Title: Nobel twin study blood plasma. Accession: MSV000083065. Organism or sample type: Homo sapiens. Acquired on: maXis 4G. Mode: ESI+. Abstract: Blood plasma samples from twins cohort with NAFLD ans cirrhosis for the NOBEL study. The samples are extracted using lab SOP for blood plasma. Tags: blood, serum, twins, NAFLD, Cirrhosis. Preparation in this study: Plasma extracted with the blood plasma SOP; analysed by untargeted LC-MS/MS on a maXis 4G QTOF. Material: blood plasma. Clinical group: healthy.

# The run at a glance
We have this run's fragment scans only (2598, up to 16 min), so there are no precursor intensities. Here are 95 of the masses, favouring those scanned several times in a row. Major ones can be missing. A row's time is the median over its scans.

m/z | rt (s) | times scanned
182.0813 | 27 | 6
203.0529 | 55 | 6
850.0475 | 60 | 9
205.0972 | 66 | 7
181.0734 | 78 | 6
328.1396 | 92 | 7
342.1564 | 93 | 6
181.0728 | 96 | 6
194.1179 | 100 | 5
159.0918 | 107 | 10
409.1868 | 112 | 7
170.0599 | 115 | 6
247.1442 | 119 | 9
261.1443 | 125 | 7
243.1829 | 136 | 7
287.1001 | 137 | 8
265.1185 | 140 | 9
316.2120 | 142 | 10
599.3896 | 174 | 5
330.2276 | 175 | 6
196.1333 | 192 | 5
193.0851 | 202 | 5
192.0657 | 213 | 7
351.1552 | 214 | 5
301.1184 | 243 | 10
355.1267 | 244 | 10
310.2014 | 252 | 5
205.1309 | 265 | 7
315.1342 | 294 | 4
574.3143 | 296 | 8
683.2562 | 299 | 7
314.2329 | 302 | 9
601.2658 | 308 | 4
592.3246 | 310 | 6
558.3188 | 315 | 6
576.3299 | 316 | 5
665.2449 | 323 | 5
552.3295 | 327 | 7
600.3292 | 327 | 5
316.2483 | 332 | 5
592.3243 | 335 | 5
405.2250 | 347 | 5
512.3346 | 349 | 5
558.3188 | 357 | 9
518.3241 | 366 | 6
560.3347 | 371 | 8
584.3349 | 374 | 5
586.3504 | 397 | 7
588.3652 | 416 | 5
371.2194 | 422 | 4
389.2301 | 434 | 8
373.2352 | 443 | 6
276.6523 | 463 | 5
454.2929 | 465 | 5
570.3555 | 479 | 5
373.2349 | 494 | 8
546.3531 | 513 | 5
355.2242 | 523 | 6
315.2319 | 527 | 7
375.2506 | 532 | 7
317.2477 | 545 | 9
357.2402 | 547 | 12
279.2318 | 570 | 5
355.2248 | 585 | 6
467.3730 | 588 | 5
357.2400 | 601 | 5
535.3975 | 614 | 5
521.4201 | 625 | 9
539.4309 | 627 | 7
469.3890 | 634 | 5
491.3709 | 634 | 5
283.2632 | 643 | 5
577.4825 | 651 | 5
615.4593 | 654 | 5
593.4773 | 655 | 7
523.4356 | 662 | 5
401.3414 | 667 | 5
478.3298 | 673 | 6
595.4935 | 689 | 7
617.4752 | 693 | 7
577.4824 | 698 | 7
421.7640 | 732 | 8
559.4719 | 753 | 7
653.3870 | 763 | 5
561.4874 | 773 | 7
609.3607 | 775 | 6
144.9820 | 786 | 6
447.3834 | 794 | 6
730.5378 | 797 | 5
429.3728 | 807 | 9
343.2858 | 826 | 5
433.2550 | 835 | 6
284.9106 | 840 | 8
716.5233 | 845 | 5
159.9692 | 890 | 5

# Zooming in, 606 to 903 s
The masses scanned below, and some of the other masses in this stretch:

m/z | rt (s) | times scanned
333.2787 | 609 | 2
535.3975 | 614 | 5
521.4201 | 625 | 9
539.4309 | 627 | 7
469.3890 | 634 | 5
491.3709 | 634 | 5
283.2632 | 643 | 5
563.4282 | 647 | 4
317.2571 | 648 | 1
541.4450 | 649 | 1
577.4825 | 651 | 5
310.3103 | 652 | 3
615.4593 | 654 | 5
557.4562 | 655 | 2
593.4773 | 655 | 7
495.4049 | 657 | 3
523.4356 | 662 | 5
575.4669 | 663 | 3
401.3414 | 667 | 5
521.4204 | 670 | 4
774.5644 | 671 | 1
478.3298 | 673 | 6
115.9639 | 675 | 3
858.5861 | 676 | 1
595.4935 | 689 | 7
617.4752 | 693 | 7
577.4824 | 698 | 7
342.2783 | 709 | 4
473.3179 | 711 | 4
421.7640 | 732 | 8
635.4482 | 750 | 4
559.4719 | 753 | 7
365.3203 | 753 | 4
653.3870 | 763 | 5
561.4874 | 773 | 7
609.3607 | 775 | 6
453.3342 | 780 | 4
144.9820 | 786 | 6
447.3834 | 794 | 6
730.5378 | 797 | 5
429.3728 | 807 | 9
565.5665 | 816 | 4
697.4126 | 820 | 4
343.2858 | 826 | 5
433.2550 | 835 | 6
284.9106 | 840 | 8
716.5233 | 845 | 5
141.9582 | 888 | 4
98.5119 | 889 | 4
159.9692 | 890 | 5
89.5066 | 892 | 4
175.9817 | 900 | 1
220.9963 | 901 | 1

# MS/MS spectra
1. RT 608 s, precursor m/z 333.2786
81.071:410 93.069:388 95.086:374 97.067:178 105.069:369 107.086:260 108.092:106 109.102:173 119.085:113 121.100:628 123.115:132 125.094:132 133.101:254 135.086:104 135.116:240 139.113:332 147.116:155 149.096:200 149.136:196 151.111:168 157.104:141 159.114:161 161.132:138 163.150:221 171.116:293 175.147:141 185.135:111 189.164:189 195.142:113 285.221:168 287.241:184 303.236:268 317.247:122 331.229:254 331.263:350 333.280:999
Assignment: Composition C22H37O2+; not identified further.

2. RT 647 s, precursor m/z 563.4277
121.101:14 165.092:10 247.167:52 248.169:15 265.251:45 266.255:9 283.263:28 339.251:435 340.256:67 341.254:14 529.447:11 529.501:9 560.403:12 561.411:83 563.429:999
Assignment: Tentative composition C32H60NaO6+.
Peak formulas, by exact mass: m/z 563.429 C32H60NaO6+ (precursor) | m/z 339.251 C18H36NaO4+ | m/z 283.263 C18H35O2+ | m/z 265.251 C16H34NaO+ | m/z 247.167 C14H24NaO2+

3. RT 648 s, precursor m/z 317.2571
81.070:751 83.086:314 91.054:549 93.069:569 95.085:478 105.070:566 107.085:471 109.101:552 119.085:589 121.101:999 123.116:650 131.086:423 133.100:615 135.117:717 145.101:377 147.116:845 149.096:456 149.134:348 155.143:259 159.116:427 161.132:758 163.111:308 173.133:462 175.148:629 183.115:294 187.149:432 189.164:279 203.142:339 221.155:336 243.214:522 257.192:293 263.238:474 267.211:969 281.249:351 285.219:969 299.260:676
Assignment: Low-mass fragments fit 163.111 C11H15O+, 161.132 C12H17+, 155.143 C10H19O+, 145.101 C11H13+, 135.117 C10H15+, 123.116 C9H15+, 121.101 C9H13+, 109.101 C8H13+, 105.070 C8H9+, 93.069 C7H9+, 91.054 C7H7+, 83.086 C6H11+, 81.070 C6H9+.

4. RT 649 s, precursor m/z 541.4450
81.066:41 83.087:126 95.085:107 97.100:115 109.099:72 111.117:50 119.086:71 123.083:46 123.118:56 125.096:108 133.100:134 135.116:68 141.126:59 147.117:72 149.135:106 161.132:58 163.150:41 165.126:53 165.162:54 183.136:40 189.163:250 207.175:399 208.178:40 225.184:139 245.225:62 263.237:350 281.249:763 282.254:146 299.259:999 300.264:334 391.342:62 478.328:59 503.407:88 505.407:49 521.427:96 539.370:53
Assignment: Likely formula C32H60O6 ([M+H]+, ion C32H61O6+).

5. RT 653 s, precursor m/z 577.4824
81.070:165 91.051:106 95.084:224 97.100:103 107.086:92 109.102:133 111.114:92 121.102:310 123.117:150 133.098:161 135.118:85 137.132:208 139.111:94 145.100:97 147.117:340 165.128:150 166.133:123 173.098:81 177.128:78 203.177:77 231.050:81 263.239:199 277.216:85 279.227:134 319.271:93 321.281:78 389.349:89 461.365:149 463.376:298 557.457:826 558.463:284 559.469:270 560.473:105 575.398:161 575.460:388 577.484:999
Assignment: Tentative composition C36H65O5+.

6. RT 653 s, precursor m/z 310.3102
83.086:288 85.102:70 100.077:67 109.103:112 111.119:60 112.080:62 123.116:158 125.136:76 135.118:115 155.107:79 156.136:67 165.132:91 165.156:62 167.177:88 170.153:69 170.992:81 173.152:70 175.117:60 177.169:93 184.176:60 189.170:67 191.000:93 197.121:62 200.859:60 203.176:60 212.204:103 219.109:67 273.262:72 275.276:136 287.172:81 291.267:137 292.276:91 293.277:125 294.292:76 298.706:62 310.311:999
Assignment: Tentative composition C20H40NO+.

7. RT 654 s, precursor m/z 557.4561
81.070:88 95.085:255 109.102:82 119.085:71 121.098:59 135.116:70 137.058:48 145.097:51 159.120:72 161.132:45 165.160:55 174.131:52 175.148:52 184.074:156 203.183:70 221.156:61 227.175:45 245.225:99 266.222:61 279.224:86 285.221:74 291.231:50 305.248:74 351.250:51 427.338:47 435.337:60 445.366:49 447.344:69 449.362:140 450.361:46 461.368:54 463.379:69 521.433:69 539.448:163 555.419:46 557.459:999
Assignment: Neutral losses: 2 H2O to 521.433. Low-mass fragments fit 145.097 C6H13N2O2+, 135.116 C10H15+, 95.085 C7H11+, 81.070 C6H9+.

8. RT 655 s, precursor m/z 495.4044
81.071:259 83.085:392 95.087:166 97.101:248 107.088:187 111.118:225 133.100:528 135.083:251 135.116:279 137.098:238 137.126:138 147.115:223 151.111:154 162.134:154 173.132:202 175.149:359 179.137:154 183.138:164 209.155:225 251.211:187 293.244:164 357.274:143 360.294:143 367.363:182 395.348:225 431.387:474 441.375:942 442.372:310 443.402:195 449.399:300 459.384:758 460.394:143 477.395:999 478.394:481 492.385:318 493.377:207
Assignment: Neutral losses: 2 H2O to 459.384, CH2O2 to 449.399. Low-mass fragments fit 173.132 C13H17+, 135.116 C10H15+, 97.101 C7H13+.

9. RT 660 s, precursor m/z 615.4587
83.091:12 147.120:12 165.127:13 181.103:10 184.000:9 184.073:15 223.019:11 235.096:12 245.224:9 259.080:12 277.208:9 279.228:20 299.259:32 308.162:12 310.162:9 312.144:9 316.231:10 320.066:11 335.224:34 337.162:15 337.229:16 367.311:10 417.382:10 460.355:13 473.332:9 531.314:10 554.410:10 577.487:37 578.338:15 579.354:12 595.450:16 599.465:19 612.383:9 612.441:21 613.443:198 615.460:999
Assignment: Tentative composition C36H64NaO6+. This scan alone may not settle the call.

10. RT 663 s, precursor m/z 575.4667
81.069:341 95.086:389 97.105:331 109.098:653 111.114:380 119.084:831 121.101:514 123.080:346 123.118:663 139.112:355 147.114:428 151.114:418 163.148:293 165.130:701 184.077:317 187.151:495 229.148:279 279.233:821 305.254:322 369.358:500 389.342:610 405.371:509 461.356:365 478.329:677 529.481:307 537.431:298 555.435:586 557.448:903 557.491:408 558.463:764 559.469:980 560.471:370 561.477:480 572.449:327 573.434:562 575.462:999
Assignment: Low-mass fragments fit 163.148 C12H19+, 139.112 C9H15O+, 123.080 C8H11O+, 121.101 C9H13+, 95.086 C7H11+.

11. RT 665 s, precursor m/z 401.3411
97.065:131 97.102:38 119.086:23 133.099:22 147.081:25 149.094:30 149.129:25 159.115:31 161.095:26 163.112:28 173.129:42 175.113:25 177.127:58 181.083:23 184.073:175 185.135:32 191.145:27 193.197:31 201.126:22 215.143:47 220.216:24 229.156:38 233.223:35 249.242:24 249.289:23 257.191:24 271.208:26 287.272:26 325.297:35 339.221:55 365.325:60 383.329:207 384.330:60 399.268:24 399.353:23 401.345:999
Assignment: Neutral losses: H2O to 383.329. Low-mass fragments fit 173.129 C8H17N2O2+, 163.112 C11H15O+, 149.129 C6H17N2O2+, 119.086 C9H11+, 97.065 C6H9O+.

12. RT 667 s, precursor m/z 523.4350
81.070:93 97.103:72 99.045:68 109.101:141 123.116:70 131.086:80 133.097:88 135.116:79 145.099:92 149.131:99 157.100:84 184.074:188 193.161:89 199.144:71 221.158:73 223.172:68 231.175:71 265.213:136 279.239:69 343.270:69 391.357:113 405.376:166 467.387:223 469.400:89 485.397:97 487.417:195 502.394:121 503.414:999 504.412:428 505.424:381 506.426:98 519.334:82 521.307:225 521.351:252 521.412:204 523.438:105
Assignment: Tentative composition C32H59O5+. This scan alone may not settle the call.

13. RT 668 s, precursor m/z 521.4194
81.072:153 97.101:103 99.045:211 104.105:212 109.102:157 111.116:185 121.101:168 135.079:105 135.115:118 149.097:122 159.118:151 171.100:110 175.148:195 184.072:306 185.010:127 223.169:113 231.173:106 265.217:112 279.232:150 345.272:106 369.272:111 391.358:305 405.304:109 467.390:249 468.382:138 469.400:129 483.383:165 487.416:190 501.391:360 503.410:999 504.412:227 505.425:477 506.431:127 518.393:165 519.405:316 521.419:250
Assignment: Low-mass fragments fit 121.101 C9H13+, 111.116 C8H15+, 97.101 C7H13+.

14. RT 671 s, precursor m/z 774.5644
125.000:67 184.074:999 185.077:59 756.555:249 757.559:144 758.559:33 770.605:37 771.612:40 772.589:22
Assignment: Likely formula C42H80NO9P ([M+H]+, ion C42H81NO9P+). Likely class: Glycerophospholipids.
Peak formulas, by exact mass: m/z 757.559 C42H80NO8P+• | m/z 756.555 C42H79NO8P+ (H2O lost) | m/z 184.074 C5H15NO4P+ | m/z 125.000 C2H6O4P+

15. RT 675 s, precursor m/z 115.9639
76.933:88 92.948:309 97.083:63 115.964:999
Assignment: Reads as inorganic or metal-containing ion. This scan alone may not settle the call.

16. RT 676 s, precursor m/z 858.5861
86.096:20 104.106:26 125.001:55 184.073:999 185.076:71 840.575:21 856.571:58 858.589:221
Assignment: Likely formula C46H84NO11P ([M+H]+, ion C46H85NO11P+). Likely class: Glycerophospholipids.
Ranked candidates for C46H84NO11P [M+H]+: CCC=CCC(C=CC1C2CC(OO2)C1CC=CCCCC(=O)OC(COCCCCCCCCCCCCCCCCCC)COP(=O)([O-])OCC[N+](C)(C)C)OO (0.05) | CCCCCCCCCCCCCCCCCC(=O)OCC(COP(=O)([O-])OCC[N+](C)(C)C)OC(=O)CCCC=CCC1C(O)CC(=O)C1C=CC(O)CCCCC (0.04) | other (0.91)
Peak formulas, by exact mass: m/z 858.589 C46H85NO11P+ (precursor) | m/z 184.073 C5H15NO4P+

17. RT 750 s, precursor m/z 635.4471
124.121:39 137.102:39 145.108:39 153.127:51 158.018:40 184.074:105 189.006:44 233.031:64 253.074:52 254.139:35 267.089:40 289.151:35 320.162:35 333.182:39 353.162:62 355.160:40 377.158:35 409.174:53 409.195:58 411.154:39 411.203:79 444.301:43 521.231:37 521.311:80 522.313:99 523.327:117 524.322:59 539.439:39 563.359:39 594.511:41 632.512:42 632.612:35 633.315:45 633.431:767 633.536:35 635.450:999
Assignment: Low-mass fragments fit 153.127 C10H17O+, 145.108 C5H13N4O+.

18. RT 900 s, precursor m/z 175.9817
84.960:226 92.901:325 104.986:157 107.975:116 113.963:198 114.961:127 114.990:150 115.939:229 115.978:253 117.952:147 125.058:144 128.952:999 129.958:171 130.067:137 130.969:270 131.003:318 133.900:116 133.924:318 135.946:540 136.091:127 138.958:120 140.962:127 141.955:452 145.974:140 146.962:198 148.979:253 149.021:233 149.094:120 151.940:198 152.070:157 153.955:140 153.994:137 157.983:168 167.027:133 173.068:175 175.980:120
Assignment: Reads as inorganic or metal-containing ion.

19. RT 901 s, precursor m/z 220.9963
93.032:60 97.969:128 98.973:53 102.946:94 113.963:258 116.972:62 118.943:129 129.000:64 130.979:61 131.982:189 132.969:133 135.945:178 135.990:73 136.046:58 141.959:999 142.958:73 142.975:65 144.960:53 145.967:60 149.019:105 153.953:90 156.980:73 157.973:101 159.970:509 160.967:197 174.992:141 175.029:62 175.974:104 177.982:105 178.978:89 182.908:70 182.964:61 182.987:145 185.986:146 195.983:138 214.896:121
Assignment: Reads as inorganic or metal-containing ion.

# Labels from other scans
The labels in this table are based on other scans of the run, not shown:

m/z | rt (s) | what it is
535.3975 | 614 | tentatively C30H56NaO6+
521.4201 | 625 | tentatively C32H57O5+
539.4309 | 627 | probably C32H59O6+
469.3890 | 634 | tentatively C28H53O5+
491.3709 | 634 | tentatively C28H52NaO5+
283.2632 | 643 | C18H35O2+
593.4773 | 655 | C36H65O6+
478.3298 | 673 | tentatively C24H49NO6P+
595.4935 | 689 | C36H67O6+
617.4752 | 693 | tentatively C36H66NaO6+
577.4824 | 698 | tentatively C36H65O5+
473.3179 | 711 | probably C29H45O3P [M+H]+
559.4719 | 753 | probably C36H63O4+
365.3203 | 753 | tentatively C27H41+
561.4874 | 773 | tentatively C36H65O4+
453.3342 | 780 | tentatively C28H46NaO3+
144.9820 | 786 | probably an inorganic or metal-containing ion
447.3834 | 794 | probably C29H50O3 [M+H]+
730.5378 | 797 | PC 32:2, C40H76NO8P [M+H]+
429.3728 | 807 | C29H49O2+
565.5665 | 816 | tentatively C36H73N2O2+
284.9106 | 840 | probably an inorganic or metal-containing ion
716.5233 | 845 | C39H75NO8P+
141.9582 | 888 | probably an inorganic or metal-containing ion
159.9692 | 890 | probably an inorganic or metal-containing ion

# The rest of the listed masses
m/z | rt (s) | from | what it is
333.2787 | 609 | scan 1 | probably C22H37O2+
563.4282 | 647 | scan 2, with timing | probably [M+Na]+ of the molecule that gives 541.4450 (C32H60O6)
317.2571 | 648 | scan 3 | no label
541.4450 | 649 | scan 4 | probably C32H60O6 [M+H]+
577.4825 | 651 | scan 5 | tentatively C36H65O5+
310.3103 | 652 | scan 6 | tentatively C20H40NO+
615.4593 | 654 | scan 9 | tentatively C36H64NaO6+
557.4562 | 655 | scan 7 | no label
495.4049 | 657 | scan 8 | no label
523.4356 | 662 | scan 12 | tentatively C32H59O5+
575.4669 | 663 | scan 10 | no label
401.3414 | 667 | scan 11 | no label
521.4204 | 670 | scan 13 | no label
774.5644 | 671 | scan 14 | probably C42H80NO9P [M+H]+
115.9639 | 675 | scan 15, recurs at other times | probably an inorganic or metal-containing ion (perhaps background, or a peak's tail)
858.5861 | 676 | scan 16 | probably C46H84NO11P [M+H]+
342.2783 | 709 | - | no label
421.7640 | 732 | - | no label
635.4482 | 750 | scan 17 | no label
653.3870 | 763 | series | probably an ethoxylated polymer, one of a series with steps of C2H4O
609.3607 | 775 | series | probably an ethoxylated polymer, one of a series with steps of C2H4O
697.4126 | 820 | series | probably an ethoxylated polymer, one of a series with steps of C2H4O
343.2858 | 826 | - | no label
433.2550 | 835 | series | probably an ethoxylated polymer, one of a series with steps of C2H4O
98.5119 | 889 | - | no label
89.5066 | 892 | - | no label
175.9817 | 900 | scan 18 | probably an inorganic or metal-containing ion
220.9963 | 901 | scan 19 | probably an inorganic or metal-containing ion

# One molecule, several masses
- At 649 s, 2 masses probably come from one molecule, C32H60O6: 541.4450 [M+H]+ and 563.4282 [M+Na]+.